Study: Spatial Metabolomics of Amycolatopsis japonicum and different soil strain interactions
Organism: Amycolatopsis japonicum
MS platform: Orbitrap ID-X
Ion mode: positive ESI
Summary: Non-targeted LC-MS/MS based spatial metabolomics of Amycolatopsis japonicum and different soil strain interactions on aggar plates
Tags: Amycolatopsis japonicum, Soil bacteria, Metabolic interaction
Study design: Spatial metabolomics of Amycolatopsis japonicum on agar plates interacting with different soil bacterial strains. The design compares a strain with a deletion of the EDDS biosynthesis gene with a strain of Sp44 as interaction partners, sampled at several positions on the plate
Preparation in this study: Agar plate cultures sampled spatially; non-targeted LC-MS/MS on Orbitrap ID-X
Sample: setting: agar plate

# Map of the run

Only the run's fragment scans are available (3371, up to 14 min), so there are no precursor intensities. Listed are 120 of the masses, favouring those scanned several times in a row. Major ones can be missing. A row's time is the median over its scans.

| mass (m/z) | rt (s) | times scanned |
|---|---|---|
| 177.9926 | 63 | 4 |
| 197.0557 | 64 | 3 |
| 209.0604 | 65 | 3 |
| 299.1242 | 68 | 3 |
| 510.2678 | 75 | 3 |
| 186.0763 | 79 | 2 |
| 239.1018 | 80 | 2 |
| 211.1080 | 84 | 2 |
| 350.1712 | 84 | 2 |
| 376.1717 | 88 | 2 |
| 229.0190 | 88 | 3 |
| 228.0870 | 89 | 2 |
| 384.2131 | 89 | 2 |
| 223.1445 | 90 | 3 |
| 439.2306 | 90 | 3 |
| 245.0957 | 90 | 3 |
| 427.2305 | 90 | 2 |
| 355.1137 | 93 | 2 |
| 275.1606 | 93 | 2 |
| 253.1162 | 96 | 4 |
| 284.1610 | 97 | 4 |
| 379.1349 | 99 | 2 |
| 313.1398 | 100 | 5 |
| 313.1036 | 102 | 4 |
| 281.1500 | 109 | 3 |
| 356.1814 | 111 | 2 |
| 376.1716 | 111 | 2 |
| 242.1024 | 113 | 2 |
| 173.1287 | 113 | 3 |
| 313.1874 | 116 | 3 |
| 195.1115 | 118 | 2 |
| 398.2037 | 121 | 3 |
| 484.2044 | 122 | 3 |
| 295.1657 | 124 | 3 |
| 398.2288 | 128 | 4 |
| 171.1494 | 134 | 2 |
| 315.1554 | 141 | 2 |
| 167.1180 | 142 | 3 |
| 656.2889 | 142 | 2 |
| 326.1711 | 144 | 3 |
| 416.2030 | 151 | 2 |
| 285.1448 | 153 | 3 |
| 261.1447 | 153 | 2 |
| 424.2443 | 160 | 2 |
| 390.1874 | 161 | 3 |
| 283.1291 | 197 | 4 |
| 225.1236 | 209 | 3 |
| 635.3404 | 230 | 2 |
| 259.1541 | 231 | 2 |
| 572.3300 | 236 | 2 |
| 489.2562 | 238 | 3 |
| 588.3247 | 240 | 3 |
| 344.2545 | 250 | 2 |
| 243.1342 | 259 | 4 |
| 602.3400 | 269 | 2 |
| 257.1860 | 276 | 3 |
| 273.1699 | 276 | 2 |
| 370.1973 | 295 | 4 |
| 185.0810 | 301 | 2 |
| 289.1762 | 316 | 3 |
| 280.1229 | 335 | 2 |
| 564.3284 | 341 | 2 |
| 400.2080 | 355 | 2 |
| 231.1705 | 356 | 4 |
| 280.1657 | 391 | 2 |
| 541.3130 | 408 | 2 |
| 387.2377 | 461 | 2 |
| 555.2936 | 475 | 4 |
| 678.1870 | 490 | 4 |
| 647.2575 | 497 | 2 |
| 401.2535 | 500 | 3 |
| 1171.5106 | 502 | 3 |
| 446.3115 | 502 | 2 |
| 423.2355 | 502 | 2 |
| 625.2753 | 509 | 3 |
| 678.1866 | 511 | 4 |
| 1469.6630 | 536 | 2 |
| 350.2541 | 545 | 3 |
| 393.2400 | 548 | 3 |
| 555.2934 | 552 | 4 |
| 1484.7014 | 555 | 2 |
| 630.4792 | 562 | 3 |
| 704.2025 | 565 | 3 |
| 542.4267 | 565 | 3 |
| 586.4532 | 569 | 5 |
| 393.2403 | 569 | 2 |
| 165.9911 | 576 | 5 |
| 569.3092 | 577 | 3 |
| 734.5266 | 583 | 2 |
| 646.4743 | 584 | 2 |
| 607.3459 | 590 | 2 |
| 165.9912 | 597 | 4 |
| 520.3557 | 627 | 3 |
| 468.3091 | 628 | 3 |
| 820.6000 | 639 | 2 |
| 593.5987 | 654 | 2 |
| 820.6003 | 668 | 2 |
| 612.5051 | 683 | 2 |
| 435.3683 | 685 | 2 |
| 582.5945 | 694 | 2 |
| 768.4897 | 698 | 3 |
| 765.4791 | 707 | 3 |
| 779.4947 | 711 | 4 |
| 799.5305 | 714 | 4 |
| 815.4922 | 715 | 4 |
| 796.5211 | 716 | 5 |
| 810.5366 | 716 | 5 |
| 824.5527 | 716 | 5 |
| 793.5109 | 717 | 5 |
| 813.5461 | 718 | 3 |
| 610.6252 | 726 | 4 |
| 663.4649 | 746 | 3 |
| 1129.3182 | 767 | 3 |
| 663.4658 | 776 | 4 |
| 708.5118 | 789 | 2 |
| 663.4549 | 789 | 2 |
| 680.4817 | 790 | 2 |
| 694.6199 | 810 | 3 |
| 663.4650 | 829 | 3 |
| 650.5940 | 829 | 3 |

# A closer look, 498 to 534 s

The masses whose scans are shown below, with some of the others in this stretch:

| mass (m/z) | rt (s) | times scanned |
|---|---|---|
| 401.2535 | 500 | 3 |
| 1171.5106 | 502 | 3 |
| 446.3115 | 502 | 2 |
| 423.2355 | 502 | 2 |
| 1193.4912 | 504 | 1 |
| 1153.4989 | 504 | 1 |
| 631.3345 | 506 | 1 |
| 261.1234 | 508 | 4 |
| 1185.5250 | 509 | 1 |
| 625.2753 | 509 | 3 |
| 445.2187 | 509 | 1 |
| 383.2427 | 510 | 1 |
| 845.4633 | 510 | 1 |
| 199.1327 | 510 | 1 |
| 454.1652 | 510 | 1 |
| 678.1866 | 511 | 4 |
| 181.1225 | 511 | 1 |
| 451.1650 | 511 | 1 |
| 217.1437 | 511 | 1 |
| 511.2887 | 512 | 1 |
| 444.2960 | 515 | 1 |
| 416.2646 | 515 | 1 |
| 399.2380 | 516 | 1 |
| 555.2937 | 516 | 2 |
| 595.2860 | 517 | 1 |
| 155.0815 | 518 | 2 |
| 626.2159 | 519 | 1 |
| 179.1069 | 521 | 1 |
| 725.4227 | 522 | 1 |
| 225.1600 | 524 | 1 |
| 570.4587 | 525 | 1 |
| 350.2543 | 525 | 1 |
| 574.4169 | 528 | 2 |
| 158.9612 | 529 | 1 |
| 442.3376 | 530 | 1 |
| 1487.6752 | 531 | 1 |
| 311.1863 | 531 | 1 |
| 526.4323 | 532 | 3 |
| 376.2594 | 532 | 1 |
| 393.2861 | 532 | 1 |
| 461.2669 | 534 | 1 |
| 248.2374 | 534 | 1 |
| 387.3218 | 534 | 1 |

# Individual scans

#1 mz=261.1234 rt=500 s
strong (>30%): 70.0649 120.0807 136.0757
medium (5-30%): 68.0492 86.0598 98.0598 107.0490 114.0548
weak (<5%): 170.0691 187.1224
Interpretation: Ion formula C14H17N2O3+; adduct and structure open. Class: Carboxylic acids and derivatives.
Peaks: 187.1224 = C12H15N2+ loss of C2H2O3 | 136.0757 = C8H10NO+ | 120.0807 = C8H10N+ | 114.0548 = C5H8NO2+ | 107.0490 = C7H7O+ | 98.0598 = C5H8NO+ | 86.0598 = C4H8NO+ | 70.0649 = C4H8N+ | 68.0492 = C4H6N+

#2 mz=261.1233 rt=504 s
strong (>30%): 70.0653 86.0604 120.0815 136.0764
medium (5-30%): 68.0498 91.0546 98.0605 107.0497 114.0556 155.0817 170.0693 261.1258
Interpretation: Likely formula C14H16N2O3 ([M+H]+, ion C14H17N2O3+).
Peaks: 261.1258 = precursor | 155.0817 = C7H11N2O2+ | 136.0764 = C8H10NO+ | 120.0815 = C8H10N+ | 114.0556 = C5H8NO2+ | 107.0497 = C7H7O+ | 98.0605 = C5H8NO+ | 91.0546 = C7H7+ | 86.0604 = C4H8NO+ | 70.0653 = C4H8N+ | 68.0498 = C4H6N+

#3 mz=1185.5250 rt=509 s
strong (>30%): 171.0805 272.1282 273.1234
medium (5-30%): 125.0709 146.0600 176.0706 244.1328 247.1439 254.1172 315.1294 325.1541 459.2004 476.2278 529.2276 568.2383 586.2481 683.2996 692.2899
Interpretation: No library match. No formula scored well. Fragments with one fitting formula: 125.0709 C6H9N2O+.

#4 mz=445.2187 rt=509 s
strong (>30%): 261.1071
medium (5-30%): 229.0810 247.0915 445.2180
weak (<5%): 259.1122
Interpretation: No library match. No formula scored well.

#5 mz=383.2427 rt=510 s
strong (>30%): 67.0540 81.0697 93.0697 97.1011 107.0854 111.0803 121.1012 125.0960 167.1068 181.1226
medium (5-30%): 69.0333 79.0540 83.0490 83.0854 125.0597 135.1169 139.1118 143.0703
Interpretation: Likely formula C21H34O6 ([M+H]+, ion C21H35O6+).
Peaks: 181.1226 = C11H17O2+ | 167.1068 = C10H15O2+ | 143.0703 = C7H11O3+ | 139.1118 = C9H15O+ | 135.1169 = C10H15+ | 125.0960 = C8H13O+ | 125.0597 = C7H9O2+ | 121.1012 = C9H13+ | 111.0803 = C7H11O+ | 107.0854 = C8H11+ | 97.1011 = C7H13+ | 93.0697 = C7H9+ | 83.0854 = C6H11+ | 83.0490 = C5H7O+ | 81.0697 = C6H9+ | 79.0540 = C6H7+ | 69.0333 = C4H5O+ | 67.0540 = C5H7+

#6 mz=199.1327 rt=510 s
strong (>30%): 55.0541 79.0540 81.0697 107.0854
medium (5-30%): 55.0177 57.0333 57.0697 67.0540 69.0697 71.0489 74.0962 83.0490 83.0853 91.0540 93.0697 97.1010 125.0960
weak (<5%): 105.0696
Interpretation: Ion formula C11H19O3+; adduct and structure open.
Peaks: 125.0960 = C8H13O+ loss of C3H6O2 | 107.0854 = C8H11+ loss of C3H8O3 | 105.0696 = C8H9+ | 97.1010 = C7H13+ | 93.0697 = C7H9+ | 91.0540 = C7H7+ | 83.0853 = C6H11+ | 83.0490 = C5H7O+ | 81.0697 = C6H9+ | 79.0540 = C6H7+ | 71.0489 = C4H7O+ | 69.0697 = C5H9+ | 67.0540 = C5H7+ | 57.0697 = C4H9+ | 57.0333 = C3H5O+ | 55.0541 = C4H7+ | 55.0177 = C3H3O+

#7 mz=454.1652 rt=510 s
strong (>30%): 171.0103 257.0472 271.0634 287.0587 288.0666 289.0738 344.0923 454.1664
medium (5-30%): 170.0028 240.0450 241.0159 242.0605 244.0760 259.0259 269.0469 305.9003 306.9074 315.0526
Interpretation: Probably not a sample metabolite as such: iron adduct ion, FeC18H37NO6Cl+.

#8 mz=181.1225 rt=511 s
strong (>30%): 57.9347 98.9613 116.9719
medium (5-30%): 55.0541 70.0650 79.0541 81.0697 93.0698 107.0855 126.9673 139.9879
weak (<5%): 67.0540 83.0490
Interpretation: Ion formula probably C11H17O2+. Much of the strong signal is not assigned to this ion.

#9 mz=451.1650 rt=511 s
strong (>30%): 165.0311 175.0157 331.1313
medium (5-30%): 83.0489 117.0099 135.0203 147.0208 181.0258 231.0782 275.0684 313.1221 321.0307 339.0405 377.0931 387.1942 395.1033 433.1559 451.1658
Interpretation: Ion formula probably C19H33O8P2+.

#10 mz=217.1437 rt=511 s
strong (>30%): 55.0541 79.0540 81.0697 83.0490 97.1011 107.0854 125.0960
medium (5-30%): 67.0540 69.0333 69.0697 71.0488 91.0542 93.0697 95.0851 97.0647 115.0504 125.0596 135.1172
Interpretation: A weak lead: MG 8:0;O, C11H22O5, [M+H-H2O]+.
Peaks: 135.1172 = C10H15+ | 125.0960 = C8H13O+ loss of C3H8O3 | 107.0854 = C8H11+ | 97.1011 = C7H13+ | 97.0647 = C6H9O+ | 95.0851 = C7H11+ | 93.0697 = C7H9+ | 91.0542 = C7H7+ | 83.0490 = C5H7O+ | 81.0697 = C6H9+ | 79.0540 = C6H7+ | 71.0488 = C4H7O+ | 69.0697 = C5H9+ | 69.0333 = C4H5O+ | 67.0540 = C5H7+ | 55.0541 = C4H7+

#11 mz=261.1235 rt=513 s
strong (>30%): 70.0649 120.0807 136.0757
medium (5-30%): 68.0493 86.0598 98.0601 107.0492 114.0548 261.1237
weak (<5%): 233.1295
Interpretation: Likely formula C14H16N2O3 ([M+H]+, ion C14H17N2O3+). Class: Carboxylic acids and derivatives.
Peaks: 261.1237 = precursor | 136.0757 = C8H10NO+ | 120.0807 = C8H10N+ | 114.0548 = C5H8NO2+ | 107.0492 = C7H7O+ | 98.0601 = C5H8NO+ | 86.0598 = C4H8NO+ | 70.0649 = C4H8N+ | 68.0493 = C4H6N+

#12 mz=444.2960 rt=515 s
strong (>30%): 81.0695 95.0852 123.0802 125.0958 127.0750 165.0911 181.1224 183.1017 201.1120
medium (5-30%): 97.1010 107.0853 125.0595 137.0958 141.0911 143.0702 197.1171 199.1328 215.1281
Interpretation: Likely formula C23H38O7 ([M+NH4]+, ion C23H42NO7+).
Structure candidates for C23H38O7 [M+NH4]+, most likely first: CCOC(=O)C(C)C1CCC(CC(CC)OC(=O)C(C)C2CCC(CC(C)=O)O2)O1 (in silico): 18% | other: 82%
Peaks: 215.1281 = C11H19O4+ | 201.1120 = C10H17O4+ | 199.1328 = C11H19O3+ | 197.1171 = C11H17O3+ | 183.1017 = C10H15O3+ | 181.1224 = C11H17O2+ | 165.0911 = C10H13O2+ | 143.0702 = C7H11O3+ | 141.0911 = C8H13O2+ | 137.0958 = C9H13O+ | 127.0750 = C7H11O2+ | 125.0958 = C8H13O+ | 125.0595 = C7H9O2+ | 123.0802 = C8H11O+ | 107.0853 = C8H11+ | 97.1010 = C7H13+ | 95.0852 = C7H11+ | 81.0695 = C6H9+

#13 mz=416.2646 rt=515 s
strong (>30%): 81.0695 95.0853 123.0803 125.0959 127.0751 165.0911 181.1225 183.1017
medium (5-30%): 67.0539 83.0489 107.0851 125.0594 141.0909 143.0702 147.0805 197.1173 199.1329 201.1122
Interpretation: [M+NH4]+, C21H34O7, CCC(CC1CCC(C(C)C(=O)O)O1)OC(=O)C(C)C1CCC(CC(C)=O)O1, 2-[5-[2-[2-[5-(2-oxopropyl)oxolan-2-yl]propanoyloxy]butyl]oxolan-2-yl]propanoic acid [level 2] Stereochemistry is not determined.
Peaks: 201.1122 = C10H17O4+ (*OC(=O)C(C)C1CCC(CC(C)=O)O1) | 199.1329 = C11H19O3+ (*C(CC)CC1CCC(C(C)C(=O)O)O1) | 183.1017 = C10H15O3+ (*C(=O)C(C)C1CCC(CC(C)=O)O1) | 181.1225 = C11H17O2+ | 165.0911 = C10H13O2+ | 147.0805 = C10H11O+ | 143.0702 = C7H11O3+ (*C1CCC(C(C)C(=O)O)O1) | 127.0751 = C7H11O2+ (*C1CCC(CC(C)=O)O1) | 125.0959 = C8H13O+ | 125.0594 = C7H9O2+ | 123.0803 = C8H11O+ | 107.0851 = C8H11+ | 95.0853 = C7H11+ | 83.0489 = C5H7O+ | 81.0695 = C6H9+ | 67.0539 = C5H7+

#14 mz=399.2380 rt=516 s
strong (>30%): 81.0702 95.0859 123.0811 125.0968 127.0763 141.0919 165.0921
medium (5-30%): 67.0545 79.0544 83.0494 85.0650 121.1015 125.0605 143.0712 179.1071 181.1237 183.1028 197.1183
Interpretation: Elutes with scan 13, and together they fit one molecule, C21H34O7, as [M+NH4]+ there and [M+H]+ here. The ion is then C21H35O7+.
Peaks: 179.1071 = C11H15O2+ | 143.0712 = C7H11O3+ | 141.0919 = C8H13O2+ | 127.0763 = C7H11O2+ | 125.0968 = C8H13O+ | 125.0605 = C7H9O2+ | 123.0811 = C8H11O+ | 121.1015 = C9H13+ | 95.0859 = C7H11+ | 85.0650 = C5H9O+ | 83.0494 = C5H7O+ | 81.0702 = C6H9+ | 79.0544 = C6H7+ | 67.0545 = C5H7+

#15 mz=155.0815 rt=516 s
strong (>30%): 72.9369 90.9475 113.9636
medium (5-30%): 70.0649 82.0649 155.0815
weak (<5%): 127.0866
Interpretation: Ion formula probably C7H11N2O2+. Much of the strong signal is not assigned to this ion.

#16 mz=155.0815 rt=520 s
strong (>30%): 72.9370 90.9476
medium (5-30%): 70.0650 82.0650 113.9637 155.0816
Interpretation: Ion formula probably C7H11N2O2+. Much of the strong signal is not assigned to this ion.

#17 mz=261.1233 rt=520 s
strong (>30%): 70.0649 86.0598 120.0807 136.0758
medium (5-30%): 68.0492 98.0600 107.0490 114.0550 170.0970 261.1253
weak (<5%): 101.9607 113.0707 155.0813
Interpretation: Ion formula C14H17N2O3+; adduct and structure open.
Peaks: 261.1253 = precursor | 170.0970 = C12H12N+ loss of C2H5NO3 | 155.0813 = C7H11N2O2+ | 136.0758 = C8H10NO+ | 120.0807 = C8H10N+ | 114.0550 = C5H8NO2+ | 113.0707 = C5H9N2O+ | 107.0490 = C7H7O+ | 98.0600 = C5H8NO+ | 86.0598 = C4H8NO+ | 70.0649 = C4H8N+ | 68.0492 = C4H6N+

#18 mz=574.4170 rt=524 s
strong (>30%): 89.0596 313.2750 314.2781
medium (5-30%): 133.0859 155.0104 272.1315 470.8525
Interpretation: Ion formula C27H60NO11+; adduct and structure open. This scan alone may not settle the call. Much of the strong signal is not assigned to this ion.

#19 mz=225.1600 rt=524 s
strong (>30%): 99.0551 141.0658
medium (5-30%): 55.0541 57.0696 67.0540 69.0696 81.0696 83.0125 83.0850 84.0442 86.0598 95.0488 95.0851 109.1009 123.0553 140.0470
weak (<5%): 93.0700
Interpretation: Likely formula C12H20N2O2 ([M+H]+, ion C12H21N2O2+).
Peaks: 141.0658 = C6H9N2O2+ loss of C6H12 | 123.0553 = C6H7N2O+ | 109.1009 = C8H13+ | 99.0551 = C4H7N2O+ | 95.0851 = C7H11+ | 95.0488 = C6H7O+ | 93.0700 = C7H9+ | 86.0598 = C4H8NO+ | 84.0442 = C4H6NO+ | 83.0850 = C6H11+ | 83.0125 = C4H3O2+ | 81.0696 = C6H9+ | 69.0696 = C5H9+ | 67.0540 = C5H7+ | 57.0696 = C4H9+ | 55.0541 = C4H7+

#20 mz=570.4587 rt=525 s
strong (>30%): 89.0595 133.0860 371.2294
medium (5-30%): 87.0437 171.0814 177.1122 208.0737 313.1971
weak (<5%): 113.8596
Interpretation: Likely formula C29H60O9 ([M+NH4]+, ion C29H64NO9+). Class: Organooxygen compounds.
Structure candidates for C29H60O9 [M+NH4]+, most likely first: CCCCCCCCCCCC(C)OCCOCCOCCOCCOCCOCCOCCOCCO: 26% | CCCCCCCCCCCCCOCCOCCOCCOCCOCCOCCOCCOCCO: 14% | CCCCCCCCCCC(CC)OCCOCCOCCOCCOCCOCCOCCOCCO (in silico): 4% | CCCCCCC(CCCCCC)OCCOCCOCCOCCOCCOCCOCCOCCO (in silico): 3% | other: 53%
Peaks: 177.1122 = C8H17O4+ | 133.0860 = C6H13O3+ | 89.0595 = C4H9O2+ | 87.0437 = C4H7O2+

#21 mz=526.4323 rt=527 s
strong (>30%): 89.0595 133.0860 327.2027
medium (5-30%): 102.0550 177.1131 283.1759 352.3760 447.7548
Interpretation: Likely formula C27H56O8 ([M+NH4]+, ion C27H60NO8+).
Structure candidates for C27H56O8 [M+NH4]+, most likely first: CCCCCCCCCCCCCOCCOCCOCCOCCOCCOCCOCCO: 19% | CCCCCCCCCCCC(C)OCCOCCOCCOCCOCCOCCOCCO (in silico): 10% | other: 71%
Peaks: 283.1759 = C12H27O7+

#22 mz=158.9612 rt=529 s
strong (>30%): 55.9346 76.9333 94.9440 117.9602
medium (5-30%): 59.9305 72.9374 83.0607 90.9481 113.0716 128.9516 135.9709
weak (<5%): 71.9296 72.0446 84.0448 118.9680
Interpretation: Likely inorganic or metal-containing ion.

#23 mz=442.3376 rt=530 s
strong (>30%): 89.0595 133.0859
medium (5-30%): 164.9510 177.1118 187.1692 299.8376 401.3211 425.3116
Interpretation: Likely formula C21H44O8 ([M+NH4]+, ion C21H48NO8+).
Structure candidates for C21H44O8 [M+NH4]+, most likely first: CCCCCCCOCCOCCOCCOCCOCCOCCOCCO: 48% | CCC(C)CCCOCCOCCOCCOCCOCCOCCOCCO: 6% | other: 46%
Peaks: 425.3116 = C21H45O8+ loss of NH3 | 187.1692 = C11H23O2+ | 177.1118 = C8H17O4+ | 133.0859 = C6H13O3+ | 89.0595 = C4H9O2+

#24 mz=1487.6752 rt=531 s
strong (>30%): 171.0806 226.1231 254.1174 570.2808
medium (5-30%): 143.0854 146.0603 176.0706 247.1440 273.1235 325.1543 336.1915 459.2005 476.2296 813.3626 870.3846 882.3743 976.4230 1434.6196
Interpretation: Ion formula C74H95N12O21+; adduct and structure open. This ion alone may not settle the call.
Peaks: 1434.6196 = C74H88N11O19+ loss of 2 H2O + NH3 | 336.1915 = C17H26N3O4+ | 325.1543 = C19H21N2O3+ | 273.1235 = C15H17N2O3+ | 254.1174 = C16H16NO2+ | 247.1440 = C14H19N2O2+ | 226.1231 = C15H16NO+ | 176.0706 = C10H10NO2+ | 171.0806 = C12H11O+ | 146.0603 = C9H8NO+ | 143.0854 = C11H11+

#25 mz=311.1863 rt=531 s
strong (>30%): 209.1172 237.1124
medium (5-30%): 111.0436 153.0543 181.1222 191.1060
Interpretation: Likely formula C17H26O5 ([M+H]+, ion C17H27O5+).
Peaks: 237.1124 = C13H17O4+ loss of C4H10O | 209.1172 = C12H17O3+ | 191.1060 = C12H15O2+ | 181.1222 = C11H17O2+ | 153.0543 = C8H9O3+ | 111.0436 = C6H7O2+

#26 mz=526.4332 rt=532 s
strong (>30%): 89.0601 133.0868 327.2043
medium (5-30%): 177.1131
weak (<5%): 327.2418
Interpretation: Likely formula C27H56O8 ([M+NH4]+, ion C27H60NO8+). This scan alone may not settle the call.
Structure candidates for C27H56O8 [M+NH4]+, most likely first: CCCCCCCCCCCCCOCCOCCOCCOCCOCCOCCOCCO: 15% | CCCCCCCCCCCC(C)OCCOCCOCCOCCOCCOCCOCCO (in silico): 5% | other: 80%

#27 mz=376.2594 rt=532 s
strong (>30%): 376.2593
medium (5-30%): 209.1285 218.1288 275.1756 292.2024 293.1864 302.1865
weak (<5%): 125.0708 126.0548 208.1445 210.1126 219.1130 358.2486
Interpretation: Ion formula C21H34N3O3+; adduct and structure open.
Peaks: 376.2593 = precursor | 358.2486 = C21H32N3O2+ loss of H2O | 302.1865 = C17H24N3O2+ loss of C4H10O | 293.1864 = C16H25N2O3+ loss of C5H9N | 292.2024 = C16H26N3O2+ loss of C5H8O | 275.1756 = C16H23N2O2+ | 219.1130 = C12H15N2O2+ | 218.1288 = C12H16N3O+ | 210.1126 = C11H16NO3+ | 209.1285 = C11H17N2O2+ | 208.1445 = C11H18N3O+ | 126.0548 = C6H8NO2+ | 125.0708 = C6H9N2O+

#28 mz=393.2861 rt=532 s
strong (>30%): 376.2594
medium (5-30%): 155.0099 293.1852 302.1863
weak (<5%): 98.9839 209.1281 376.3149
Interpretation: [M+NH4]+ of C21H33N3O3; best candidate, uncertain: CC(C)(C)C(=O)Nc1cc(NC(=O)C(C)(C)C)cc(NC(=O)C(C)(C)C)c1. Class: Benzene and substituted derivatives.
Structure candidates for C21H33N3O3 [M+NH4]+, most likely first: CC(C)(C)C(=O)Nc1cc(NC(=O)C(C)(C)C)cc(NC(=O)C(C)(C)C)c1: 62% | N-[3,5-bis(2-methylbutanoylamino)phenyl]-2-methylbutanamide, CCC(C)C(=O)Nc1cc(NC(=O)C(C)CC)cc(NC(=O)C(C)CC)c1: 5% | other: 33%
Peaks: 376.2594 = C21H34N3O3+ loss of NH3 | 302.1863 = C19H26O3+• | 293.1852 = C16H25N2O3+ | 209.1281 = C11H17N2O2+

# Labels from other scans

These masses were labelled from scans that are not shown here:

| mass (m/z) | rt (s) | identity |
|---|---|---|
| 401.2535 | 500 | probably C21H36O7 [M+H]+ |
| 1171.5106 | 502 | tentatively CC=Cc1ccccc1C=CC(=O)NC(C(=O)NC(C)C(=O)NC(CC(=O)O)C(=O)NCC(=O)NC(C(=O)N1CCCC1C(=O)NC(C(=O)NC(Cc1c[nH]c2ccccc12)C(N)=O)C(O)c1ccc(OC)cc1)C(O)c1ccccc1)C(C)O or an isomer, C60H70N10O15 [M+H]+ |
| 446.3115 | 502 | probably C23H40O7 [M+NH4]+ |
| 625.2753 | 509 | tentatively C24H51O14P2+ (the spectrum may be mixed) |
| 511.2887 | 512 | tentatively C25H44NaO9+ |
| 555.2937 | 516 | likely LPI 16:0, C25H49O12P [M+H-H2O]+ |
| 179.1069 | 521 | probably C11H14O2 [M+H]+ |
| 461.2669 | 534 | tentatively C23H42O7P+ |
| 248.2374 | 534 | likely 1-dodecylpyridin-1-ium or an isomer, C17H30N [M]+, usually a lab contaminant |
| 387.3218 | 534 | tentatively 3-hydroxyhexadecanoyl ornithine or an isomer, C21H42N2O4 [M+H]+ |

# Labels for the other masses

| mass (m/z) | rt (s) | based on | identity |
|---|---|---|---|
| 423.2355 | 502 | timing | probably [M+Na]+ of the molecule that gives 401.2535 (C21H36O7) |
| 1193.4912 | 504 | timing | probably [M+Na]+ of the molecule that gives 1171.5106 (C60H70N10O15) |
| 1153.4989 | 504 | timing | probably [M+H-H2O]+ of the molecule that gives 1171.5106 (C60H70N10O15) |
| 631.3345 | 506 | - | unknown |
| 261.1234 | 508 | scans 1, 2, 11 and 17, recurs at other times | probably C14H16N2O3 [M+H]+ (perhaps background, or a peak's tail) |
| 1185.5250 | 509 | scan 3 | unknown |
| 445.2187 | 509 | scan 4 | unknown |
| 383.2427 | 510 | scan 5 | probably C21H34O6 [M+H]+ |
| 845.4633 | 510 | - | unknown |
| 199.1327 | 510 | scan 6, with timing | probably [M+H-2H2O]+ of the molecule that gives 217.1437 (tentatively MG 8:0;O) |
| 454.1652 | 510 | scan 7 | probably an iron adduct ion |
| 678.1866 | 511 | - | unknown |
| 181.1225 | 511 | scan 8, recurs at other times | tentatively C11H17O2+ (the spectrum may be mixed) (perhaps background, or a peak's tail) |
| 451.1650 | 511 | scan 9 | tentatively C19H33O8P2+ |
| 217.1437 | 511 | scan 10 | tentatively MG 8:0;O, C11H22O5 [M+H-H2O]+ |
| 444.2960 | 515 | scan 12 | probably C23H38O7 [M+NH4]+ |
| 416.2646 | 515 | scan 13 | putatively 2-[5-[2-[2-[5-(2-oxopropyl)oxolan-2-yl]propanoyloxy]butyl]oxolan-2-yl]propanoic acid, C21H34O7 [M+NH4]+ |
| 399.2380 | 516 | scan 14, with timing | probably [M+H]+ of the molecule that gives 416.2646 (C21H34O7) |
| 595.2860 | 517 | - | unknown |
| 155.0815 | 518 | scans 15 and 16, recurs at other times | tentatively C7H11N2O2+ (the spectrum may be mixed) (perhaps background, or a peak's tail) |
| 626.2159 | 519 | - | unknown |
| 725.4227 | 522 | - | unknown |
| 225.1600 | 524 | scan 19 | probably C12H20N2O2 [M+H]+ |
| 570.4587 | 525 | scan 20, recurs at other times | probably C29H60O9 [M+NH4]+ (perhaps background, or a peak's tail) |
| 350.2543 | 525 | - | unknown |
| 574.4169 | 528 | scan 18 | probably C27H60NO11+ (the spectrum may be mixed) |
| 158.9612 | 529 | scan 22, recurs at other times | probably an inorganic or metal-containing ion (perhaps background, or a peak's tail) |
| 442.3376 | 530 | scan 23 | probably C21H44O8 [M+NH4]+ |
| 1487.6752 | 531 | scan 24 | probably C74H95N12O21+ |
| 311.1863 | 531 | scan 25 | probably C17H26O5 [M+H]+ |
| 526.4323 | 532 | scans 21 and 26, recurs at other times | probably C27H56O8 [M+NH4]+ (perhaps background, or a peak's tail) |
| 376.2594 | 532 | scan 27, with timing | probably [M+H]+ of the molecule that gives 393.2861 (C21H33N3O3), usually a lab contaminant |
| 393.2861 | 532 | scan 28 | tentatively CC(C)(C)C(=O)Nc1cc(NC(=O)C(C)(C)C)cc(NC(=O)C(C)(C)C)c1, C21H33N3O3 [M+NH4]+, usually a lab contaminant |

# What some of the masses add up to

- At 500 s, 2 masses probably come from one molecule, C21H36O7: 401.2535 [M+H]+ and 423.2355 [M+Na]+.
- At 502 s, 3 masses probably come from one molecule, tentatively CC=Cc1ccccc1C=CC(=O)NC(C(=O)NC(C)C(=O)NC(CC(=O)O)C(=O)NCC(=O)NC(C(=O)N1CCCC1C(=O)NC(C(=O)NC(Cc1c[nH]c2ccccc12)C(N)=O)C(O)c1ccc(OC)cc1)C(O)c1ccccc1)C(C)O or an isomer (C60H70N10O15): 1171.5106 [M+H]+, 1193.4912 [M+Na]+ and 1153.4989 [M+H-H2O]+.
- At 511 s, 2 masses probably come from one molecule, tentatively MG 8:0;O (C11H22O5): 217.1437 [M+H-H2O]+ and 199.1327 [M+H-2H2O]+.
- At 515 s, 2 masses probably come from one molecule, putatively 2-[5-[2-[2-[5-(2-oxopropyl)oxolan-2-yl]propanoyloxy]butyl]oxolan-2-yl]propanoic acid (C21H34O7): 416.2646 [M+NH4]+ and 399.2380 [M+H]+.
- At 532 s, 2 masses probably come from one molecule, tentatively CC(C)(C)C(=O)Nc1cc(NC(=O)C(C)(C)C)cc(NC(=O)C(C)(C)C)c1 (C21H33N3O3), usually a lab contaminant: 393.2861 [M+NH4]+ and 376.2594 [M+H]+.